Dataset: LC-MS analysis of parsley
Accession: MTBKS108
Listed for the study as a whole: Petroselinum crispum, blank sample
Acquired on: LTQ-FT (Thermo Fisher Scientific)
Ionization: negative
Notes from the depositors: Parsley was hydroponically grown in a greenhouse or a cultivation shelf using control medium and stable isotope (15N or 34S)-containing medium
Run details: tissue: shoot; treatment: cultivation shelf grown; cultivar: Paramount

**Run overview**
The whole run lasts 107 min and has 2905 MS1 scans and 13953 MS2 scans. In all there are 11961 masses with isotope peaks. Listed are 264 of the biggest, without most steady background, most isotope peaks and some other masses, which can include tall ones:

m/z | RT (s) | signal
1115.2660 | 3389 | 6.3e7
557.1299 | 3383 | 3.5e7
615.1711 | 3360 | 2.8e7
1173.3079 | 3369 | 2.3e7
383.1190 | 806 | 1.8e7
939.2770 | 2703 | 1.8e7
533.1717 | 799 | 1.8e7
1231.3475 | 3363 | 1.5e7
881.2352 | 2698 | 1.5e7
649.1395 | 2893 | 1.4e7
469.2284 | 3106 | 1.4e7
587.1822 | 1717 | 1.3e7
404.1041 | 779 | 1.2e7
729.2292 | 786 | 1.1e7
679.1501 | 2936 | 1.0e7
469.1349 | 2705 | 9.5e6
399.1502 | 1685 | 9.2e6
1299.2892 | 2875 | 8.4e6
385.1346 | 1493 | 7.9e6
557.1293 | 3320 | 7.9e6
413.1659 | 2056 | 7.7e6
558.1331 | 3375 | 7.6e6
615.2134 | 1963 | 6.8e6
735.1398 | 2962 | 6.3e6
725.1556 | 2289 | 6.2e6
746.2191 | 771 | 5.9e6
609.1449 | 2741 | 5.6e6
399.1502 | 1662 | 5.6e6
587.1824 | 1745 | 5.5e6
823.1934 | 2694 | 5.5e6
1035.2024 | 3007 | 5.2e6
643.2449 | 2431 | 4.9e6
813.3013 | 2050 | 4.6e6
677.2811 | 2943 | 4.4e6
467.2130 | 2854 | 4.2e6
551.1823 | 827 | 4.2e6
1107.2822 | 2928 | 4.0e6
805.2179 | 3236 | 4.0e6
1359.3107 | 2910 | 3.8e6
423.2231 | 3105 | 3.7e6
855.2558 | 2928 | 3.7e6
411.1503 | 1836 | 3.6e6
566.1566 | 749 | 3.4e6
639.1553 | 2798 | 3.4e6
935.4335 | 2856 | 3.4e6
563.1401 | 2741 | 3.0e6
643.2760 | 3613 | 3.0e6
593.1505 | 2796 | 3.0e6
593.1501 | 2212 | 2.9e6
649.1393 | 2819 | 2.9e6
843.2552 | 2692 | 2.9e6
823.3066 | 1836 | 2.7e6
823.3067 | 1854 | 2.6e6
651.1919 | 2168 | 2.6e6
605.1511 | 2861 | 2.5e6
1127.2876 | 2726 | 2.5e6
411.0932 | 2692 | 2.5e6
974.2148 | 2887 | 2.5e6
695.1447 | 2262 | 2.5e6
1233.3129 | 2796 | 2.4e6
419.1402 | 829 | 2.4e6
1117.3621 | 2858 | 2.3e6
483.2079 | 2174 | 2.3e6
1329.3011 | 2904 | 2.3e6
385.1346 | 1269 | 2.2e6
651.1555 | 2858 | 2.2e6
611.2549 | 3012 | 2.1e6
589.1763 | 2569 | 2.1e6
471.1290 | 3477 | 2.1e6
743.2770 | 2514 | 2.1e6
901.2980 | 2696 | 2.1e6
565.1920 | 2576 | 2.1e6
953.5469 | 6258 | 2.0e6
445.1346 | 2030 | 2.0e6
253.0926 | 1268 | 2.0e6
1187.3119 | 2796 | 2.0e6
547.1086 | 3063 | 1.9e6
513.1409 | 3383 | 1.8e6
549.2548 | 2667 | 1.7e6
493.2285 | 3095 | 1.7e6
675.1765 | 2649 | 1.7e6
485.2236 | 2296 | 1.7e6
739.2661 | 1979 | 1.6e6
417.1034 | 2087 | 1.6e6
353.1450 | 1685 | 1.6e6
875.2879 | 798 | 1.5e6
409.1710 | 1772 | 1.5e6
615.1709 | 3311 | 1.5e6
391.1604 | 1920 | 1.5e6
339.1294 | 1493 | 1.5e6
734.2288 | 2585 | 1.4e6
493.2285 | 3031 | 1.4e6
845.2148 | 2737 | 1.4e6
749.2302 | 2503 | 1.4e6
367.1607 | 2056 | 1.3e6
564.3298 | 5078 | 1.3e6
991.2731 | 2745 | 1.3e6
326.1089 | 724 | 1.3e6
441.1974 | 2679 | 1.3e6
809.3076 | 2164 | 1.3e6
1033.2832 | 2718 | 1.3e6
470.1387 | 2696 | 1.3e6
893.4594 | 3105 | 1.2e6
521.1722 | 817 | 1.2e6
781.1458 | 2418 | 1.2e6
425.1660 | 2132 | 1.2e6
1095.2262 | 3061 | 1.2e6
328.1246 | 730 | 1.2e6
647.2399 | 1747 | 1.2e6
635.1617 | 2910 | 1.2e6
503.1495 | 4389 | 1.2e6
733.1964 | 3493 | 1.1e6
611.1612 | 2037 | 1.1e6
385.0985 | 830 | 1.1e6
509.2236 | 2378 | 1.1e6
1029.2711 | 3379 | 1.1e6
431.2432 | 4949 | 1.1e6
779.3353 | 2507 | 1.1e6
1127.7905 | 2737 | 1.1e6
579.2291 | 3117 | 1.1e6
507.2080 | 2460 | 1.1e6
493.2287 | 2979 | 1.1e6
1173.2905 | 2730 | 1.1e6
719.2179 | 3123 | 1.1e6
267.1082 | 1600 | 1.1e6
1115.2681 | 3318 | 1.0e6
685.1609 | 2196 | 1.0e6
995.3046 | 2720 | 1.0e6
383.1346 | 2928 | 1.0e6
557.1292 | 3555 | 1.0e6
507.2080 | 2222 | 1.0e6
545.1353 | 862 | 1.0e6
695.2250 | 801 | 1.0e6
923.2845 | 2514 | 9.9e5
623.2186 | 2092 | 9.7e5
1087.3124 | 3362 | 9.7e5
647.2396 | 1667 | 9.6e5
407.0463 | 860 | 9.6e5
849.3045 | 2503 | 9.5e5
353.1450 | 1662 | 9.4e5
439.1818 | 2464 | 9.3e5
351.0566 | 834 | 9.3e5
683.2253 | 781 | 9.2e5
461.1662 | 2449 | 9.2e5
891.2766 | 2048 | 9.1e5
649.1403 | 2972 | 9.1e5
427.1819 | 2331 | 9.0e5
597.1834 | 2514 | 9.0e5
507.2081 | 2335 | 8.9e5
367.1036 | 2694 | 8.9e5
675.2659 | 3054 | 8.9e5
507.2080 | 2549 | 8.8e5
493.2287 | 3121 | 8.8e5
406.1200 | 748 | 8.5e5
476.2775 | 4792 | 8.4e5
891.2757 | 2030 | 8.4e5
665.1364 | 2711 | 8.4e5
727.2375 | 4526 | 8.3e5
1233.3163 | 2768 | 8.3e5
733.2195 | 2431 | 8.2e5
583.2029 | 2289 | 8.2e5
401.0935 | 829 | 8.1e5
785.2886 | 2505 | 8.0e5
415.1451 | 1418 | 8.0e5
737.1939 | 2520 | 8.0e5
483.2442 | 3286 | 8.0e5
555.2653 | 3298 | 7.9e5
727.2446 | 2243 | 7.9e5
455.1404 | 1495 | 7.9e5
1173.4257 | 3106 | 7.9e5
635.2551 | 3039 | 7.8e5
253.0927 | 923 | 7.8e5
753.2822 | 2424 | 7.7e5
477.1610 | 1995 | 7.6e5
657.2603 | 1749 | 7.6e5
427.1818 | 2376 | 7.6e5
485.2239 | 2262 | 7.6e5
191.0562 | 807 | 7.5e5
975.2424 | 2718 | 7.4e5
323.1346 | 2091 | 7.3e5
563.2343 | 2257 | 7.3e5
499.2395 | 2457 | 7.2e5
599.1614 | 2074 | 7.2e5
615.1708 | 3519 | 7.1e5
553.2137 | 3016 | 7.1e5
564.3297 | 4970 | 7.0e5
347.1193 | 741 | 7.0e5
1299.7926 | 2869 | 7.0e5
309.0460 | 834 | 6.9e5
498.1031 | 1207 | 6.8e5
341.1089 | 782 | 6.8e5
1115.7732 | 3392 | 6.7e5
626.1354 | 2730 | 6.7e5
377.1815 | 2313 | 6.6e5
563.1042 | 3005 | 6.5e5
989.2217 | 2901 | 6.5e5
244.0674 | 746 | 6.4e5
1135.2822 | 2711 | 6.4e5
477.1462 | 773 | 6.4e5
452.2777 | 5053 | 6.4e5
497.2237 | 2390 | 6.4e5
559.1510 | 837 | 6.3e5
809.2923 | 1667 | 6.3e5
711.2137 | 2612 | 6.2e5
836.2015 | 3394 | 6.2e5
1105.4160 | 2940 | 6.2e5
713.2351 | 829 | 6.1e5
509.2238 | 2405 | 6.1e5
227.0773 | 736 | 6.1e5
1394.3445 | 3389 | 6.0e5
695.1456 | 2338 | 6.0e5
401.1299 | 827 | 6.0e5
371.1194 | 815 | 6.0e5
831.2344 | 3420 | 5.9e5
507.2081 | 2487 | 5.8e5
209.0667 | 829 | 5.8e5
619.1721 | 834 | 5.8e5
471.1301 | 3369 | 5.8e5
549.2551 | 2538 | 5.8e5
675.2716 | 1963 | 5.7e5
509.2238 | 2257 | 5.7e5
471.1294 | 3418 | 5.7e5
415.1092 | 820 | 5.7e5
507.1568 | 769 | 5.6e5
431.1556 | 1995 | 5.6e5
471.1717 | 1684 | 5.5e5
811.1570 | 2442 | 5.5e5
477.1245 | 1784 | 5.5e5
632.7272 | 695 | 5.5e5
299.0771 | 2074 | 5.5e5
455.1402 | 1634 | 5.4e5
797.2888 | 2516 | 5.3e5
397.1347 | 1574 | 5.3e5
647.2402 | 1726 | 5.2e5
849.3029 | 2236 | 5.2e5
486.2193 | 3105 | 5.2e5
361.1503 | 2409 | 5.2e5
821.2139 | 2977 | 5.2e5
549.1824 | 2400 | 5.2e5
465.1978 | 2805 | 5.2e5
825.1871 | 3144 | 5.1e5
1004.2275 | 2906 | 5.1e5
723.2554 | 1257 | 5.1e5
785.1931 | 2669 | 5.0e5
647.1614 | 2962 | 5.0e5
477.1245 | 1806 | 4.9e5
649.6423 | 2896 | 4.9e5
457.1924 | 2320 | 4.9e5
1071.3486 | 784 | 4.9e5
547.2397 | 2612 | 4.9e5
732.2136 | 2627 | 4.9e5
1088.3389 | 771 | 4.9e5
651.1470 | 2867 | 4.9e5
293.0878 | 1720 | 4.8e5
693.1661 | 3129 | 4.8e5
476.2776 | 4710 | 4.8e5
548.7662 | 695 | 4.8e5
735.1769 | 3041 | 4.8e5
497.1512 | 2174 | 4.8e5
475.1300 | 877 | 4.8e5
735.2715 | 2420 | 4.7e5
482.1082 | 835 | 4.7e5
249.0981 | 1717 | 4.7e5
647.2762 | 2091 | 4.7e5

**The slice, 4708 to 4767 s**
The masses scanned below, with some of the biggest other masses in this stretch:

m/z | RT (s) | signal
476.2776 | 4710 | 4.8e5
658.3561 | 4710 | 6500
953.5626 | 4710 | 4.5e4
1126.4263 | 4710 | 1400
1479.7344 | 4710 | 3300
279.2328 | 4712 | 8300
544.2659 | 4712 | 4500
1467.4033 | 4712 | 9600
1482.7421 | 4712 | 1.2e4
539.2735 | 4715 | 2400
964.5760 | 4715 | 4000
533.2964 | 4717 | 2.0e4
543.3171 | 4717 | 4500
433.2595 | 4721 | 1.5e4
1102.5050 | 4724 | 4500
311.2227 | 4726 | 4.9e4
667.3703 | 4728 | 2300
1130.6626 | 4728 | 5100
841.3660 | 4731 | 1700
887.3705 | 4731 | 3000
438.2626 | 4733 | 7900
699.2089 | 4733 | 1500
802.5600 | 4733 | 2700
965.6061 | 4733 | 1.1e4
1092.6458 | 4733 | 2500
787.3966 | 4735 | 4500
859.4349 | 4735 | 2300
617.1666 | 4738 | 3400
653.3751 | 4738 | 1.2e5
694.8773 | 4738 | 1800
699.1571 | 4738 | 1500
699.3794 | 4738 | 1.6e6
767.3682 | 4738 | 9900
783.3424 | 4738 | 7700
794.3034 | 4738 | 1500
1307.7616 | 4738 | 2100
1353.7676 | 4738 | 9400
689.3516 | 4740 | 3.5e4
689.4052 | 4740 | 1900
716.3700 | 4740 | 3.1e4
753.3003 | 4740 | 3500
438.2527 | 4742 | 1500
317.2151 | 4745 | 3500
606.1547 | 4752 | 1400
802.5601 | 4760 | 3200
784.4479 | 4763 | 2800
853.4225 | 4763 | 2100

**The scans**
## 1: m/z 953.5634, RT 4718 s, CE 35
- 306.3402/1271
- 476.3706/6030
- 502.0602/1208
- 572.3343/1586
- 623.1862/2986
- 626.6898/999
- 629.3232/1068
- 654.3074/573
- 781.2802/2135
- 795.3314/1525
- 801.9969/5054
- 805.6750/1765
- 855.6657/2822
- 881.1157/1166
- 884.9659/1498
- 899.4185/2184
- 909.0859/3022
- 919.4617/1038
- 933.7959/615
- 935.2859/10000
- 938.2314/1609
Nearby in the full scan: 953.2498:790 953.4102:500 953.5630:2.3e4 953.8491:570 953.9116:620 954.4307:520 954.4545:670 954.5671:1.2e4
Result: Best ion formula, uncertain: C46H87N2O14P2-. This ion alone may not settle the call. Some main peaks are unassigned, so the spectrum may be mixed.

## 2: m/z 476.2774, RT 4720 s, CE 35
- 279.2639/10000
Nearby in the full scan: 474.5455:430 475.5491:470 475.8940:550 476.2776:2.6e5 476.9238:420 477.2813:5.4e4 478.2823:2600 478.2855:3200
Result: Composition C23H43NO7P-; not identified further. This scan alone may not settle the call.

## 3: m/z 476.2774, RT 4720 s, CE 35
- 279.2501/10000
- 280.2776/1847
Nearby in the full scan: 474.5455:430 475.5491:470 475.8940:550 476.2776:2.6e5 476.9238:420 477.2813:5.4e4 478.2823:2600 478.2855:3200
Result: Composition C23H43NO7P-; not identified further. This scan alone may not settle the call.

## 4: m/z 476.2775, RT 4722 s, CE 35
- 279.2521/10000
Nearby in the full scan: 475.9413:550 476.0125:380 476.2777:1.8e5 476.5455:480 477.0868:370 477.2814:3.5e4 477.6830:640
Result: Composition C23H43NO7P-; not identified further. This scan alone may not settle the call.

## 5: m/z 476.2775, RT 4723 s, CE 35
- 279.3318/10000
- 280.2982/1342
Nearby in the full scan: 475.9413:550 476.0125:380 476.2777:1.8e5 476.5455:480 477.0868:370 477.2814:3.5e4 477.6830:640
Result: Composition C23H43NO7P-; not identified further. This scan alone may not settle the call. Some main peaks are unassigned, so the spectrum may be mixed.

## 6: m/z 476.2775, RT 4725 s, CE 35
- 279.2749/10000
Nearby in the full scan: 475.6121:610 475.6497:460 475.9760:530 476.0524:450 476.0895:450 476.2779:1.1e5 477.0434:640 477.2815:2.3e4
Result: Composition C23H43NO7P-; not identified further. This scan alone may not settle the call.

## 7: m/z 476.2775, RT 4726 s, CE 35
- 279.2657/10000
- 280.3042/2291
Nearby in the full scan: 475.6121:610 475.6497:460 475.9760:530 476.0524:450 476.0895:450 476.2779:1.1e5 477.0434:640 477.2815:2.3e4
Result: Composition C23H43NO7P-; not identified further. This scan alone may not settle the call.

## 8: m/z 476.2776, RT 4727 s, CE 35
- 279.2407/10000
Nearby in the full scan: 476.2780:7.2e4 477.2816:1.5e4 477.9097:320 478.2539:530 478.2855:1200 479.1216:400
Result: Composition C23H43NO7P-; not identified further. This scan alone may not settle the call.

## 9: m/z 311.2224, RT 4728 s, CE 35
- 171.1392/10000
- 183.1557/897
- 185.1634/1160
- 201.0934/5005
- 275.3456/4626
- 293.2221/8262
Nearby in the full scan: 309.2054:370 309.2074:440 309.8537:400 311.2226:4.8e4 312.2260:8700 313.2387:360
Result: Composition C18H31O4-; not identified further. Some main peaks are unassigned, so the spectrum may be mixed.

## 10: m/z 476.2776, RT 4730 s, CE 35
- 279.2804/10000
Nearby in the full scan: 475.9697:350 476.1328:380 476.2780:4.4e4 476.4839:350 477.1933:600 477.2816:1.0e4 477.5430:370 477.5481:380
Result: Composition C23H43NO7P-; not identified further. This scan alone may not settle the call.

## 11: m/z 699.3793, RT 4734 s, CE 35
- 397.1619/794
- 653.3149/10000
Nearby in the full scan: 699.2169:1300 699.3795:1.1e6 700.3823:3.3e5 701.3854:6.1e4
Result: Best ion formula, uncertain: C32H59O16-. This ion alone may not settle the call. Some main peaks are unassigned, so the spectrum may be mixed.

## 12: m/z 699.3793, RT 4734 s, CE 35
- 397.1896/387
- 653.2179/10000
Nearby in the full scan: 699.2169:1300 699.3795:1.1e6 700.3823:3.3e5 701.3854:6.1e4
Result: Best ion formula, uncertain: C32H59O16-. This ion alone may not settle the call. Some main peaks are unassigned, so the spectrum may be mixed.

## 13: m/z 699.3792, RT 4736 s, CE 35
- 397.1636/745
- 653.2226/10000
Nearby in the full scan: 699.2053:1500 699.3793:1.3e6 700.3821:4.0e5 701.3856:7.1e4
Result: Best ion formula, uncertain: C32H59O16-. This ion alone may not settle the call. Some main peaks are unassigned, so the spectrum may be mixed.

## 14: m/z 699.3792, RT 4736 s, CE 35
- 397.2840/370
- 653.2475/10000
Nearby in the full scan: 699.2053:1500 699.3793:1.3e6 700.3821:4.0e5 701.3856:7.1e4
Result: Best ion formula, uncertain: C32H59O16-. This ion alone may not settle the call. Some main peaks are unassigned, so the spectrum may be mixed.

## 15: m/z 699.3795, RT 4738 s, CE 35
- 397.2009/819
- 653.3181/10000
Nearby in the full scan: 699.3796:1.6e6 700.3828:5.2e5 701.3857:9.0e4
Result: Best ion formula, uncertain: C32H59O16-. This ion alone may not settle the call. Some main peaks are unassigned, so the spectrum may be mixed.

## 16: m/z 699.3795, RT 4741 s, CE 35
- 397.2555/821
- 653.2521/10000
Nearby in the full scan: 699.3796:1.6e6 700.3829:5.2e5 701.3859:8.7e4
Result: Best ion formula, uncertain: C32H59O16-. This ion alone may not settle the call. Some main peaks are unassigned, so the spectrum may be mixed.

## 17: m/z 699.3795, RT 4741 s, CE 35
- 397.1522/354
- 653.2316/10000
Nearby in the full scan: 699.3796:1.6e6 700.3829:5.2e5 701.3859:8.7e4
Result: Best ion formula, uncertain: C32H59O16-. This ion alone may not settle the call. Some main peaks are unassigned, so the spectrum may be mixed.

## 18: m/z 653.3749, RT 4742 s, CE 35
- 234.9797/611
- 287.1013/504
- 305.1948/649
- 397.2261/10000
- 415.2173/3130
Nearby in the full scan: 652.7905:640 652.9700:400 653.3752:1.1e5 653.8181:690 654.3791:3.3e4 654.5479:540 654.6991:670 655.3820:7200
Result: Appears at about the same time as scan 11, and the two masses fit one molecule, C31H58O14, as [M+HCOO]- there and [M-H]- here. So this ion is probably C31H57O14-.

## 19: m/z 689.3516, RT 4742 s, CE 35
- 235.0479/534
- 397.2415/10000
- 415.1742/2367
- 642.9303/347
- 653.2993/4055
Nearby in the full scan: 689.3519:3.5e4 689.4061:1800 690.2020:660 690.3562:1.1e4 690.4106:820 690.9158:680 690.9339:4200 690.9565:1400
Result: Appears at about the same time as scan 11, and together they fit one molecule, C31H58O14, as [M+HCOO]- there and [M+Cl]- here. The ion is then C31H58ClO14-.

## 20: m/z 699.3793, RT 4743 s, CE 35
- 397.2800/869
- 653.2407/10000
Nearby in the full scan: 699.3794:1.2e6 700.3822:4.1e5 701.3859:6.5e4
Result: Best ion formula, uncertain: C32H59O16-. This ion alone may not settle the call. Some main peaks are unassigned, so the spectrum may be mixed.

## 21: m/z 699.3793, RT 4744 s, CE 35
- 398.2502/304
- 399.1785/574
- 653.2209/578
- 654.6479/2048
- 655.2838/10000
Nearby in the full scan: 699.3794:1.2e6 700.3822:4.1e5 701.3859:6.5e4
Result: Best ion formula, uncertain: C32H59O16-. This ion alone may not settle the call. Some main peaks are unassigned, so the spectrum may be mixed.

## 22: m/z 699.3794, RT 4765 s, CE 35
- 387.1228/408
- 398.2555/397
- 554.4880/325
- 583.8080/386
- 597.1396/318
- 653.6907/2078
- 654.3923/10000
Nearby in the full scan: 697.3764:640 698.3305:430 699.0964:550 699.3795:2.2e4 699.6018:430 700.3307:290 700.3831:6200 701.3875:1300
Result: Formula candidates: C36H61O9P2-, score 0.28.

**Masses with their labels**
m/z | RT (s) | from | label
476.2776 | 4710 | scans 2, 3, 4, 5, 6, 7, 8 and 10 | probably C23H43NO7P-
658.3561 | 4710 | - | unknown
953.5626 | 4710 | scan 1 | tentatively C46H87N2O14P2- (the spectrum may be mixed)
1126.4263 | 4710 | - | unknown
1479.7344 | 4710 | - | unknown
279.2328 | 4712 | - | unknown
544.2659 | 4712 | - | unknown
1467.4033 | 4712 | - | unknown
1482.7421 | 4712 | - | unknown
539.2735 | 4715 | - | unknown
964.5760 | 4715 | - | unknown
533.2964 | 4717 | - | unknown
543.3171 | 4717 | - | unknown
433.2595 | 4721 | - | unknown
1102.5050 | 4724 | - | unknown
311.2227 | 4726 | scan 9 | probably C18H31O4- (the spectrum may be mixed)
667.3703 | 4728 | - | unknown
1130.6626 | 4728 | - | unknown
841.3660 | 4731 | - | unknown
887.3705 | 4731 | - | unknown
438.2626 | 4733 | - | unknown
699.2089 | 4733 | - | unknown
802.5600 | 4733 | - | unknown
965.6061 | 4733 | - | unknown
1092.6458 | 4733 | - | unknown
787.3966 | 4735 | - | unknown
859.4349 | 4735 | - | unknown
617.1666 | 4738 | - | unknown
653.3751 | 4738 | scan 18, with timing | probably [M-H]- of the molecule that gives 699.3794 (tentatively C31H58O14)
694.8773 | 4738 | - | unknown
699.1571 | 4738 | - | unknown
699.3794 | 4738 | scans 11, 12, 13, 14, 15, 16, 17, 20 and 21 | tentatively C32H59O16- (the spectrum may be mixed), which with 653.3751, 689.3516, 716.3700 and 767.3682 fits [M+HCOO]- of C31H58O14
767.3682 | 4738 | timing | probably [M+HCOO+HCOONa]- of the molecule that gives 699.3794 (tentatively C31H58O14)
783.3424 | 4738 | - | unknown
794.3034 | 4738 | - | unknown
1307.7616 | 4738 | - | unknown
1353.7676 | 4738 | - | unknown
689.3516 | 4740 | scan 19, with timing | probably [M+Cl]- of the molecule that gives 699.3794 (tentatively C31H58O14)
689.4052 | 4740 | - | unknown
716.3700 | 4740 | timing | probably [M+NO3]- of the molecule that gives 699.3794 (tentatively C31H58O14)
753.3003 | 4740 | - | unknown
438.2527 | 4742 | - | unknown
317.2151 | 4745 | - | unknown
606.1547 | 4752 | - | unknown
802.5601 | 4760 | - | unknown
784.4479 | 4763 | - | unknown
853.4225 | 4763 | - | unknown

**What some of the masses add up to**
- At 4738 s, 5 masses probably come from one molecule, C31H58O14: 699.3794 [M+HCOO]-, 653.3751 [M-H]-, 689.3516 [M+Cl]-, 716.3700 [M+NO3]- and 767.3682 [M+HCOO+HCOONa]-.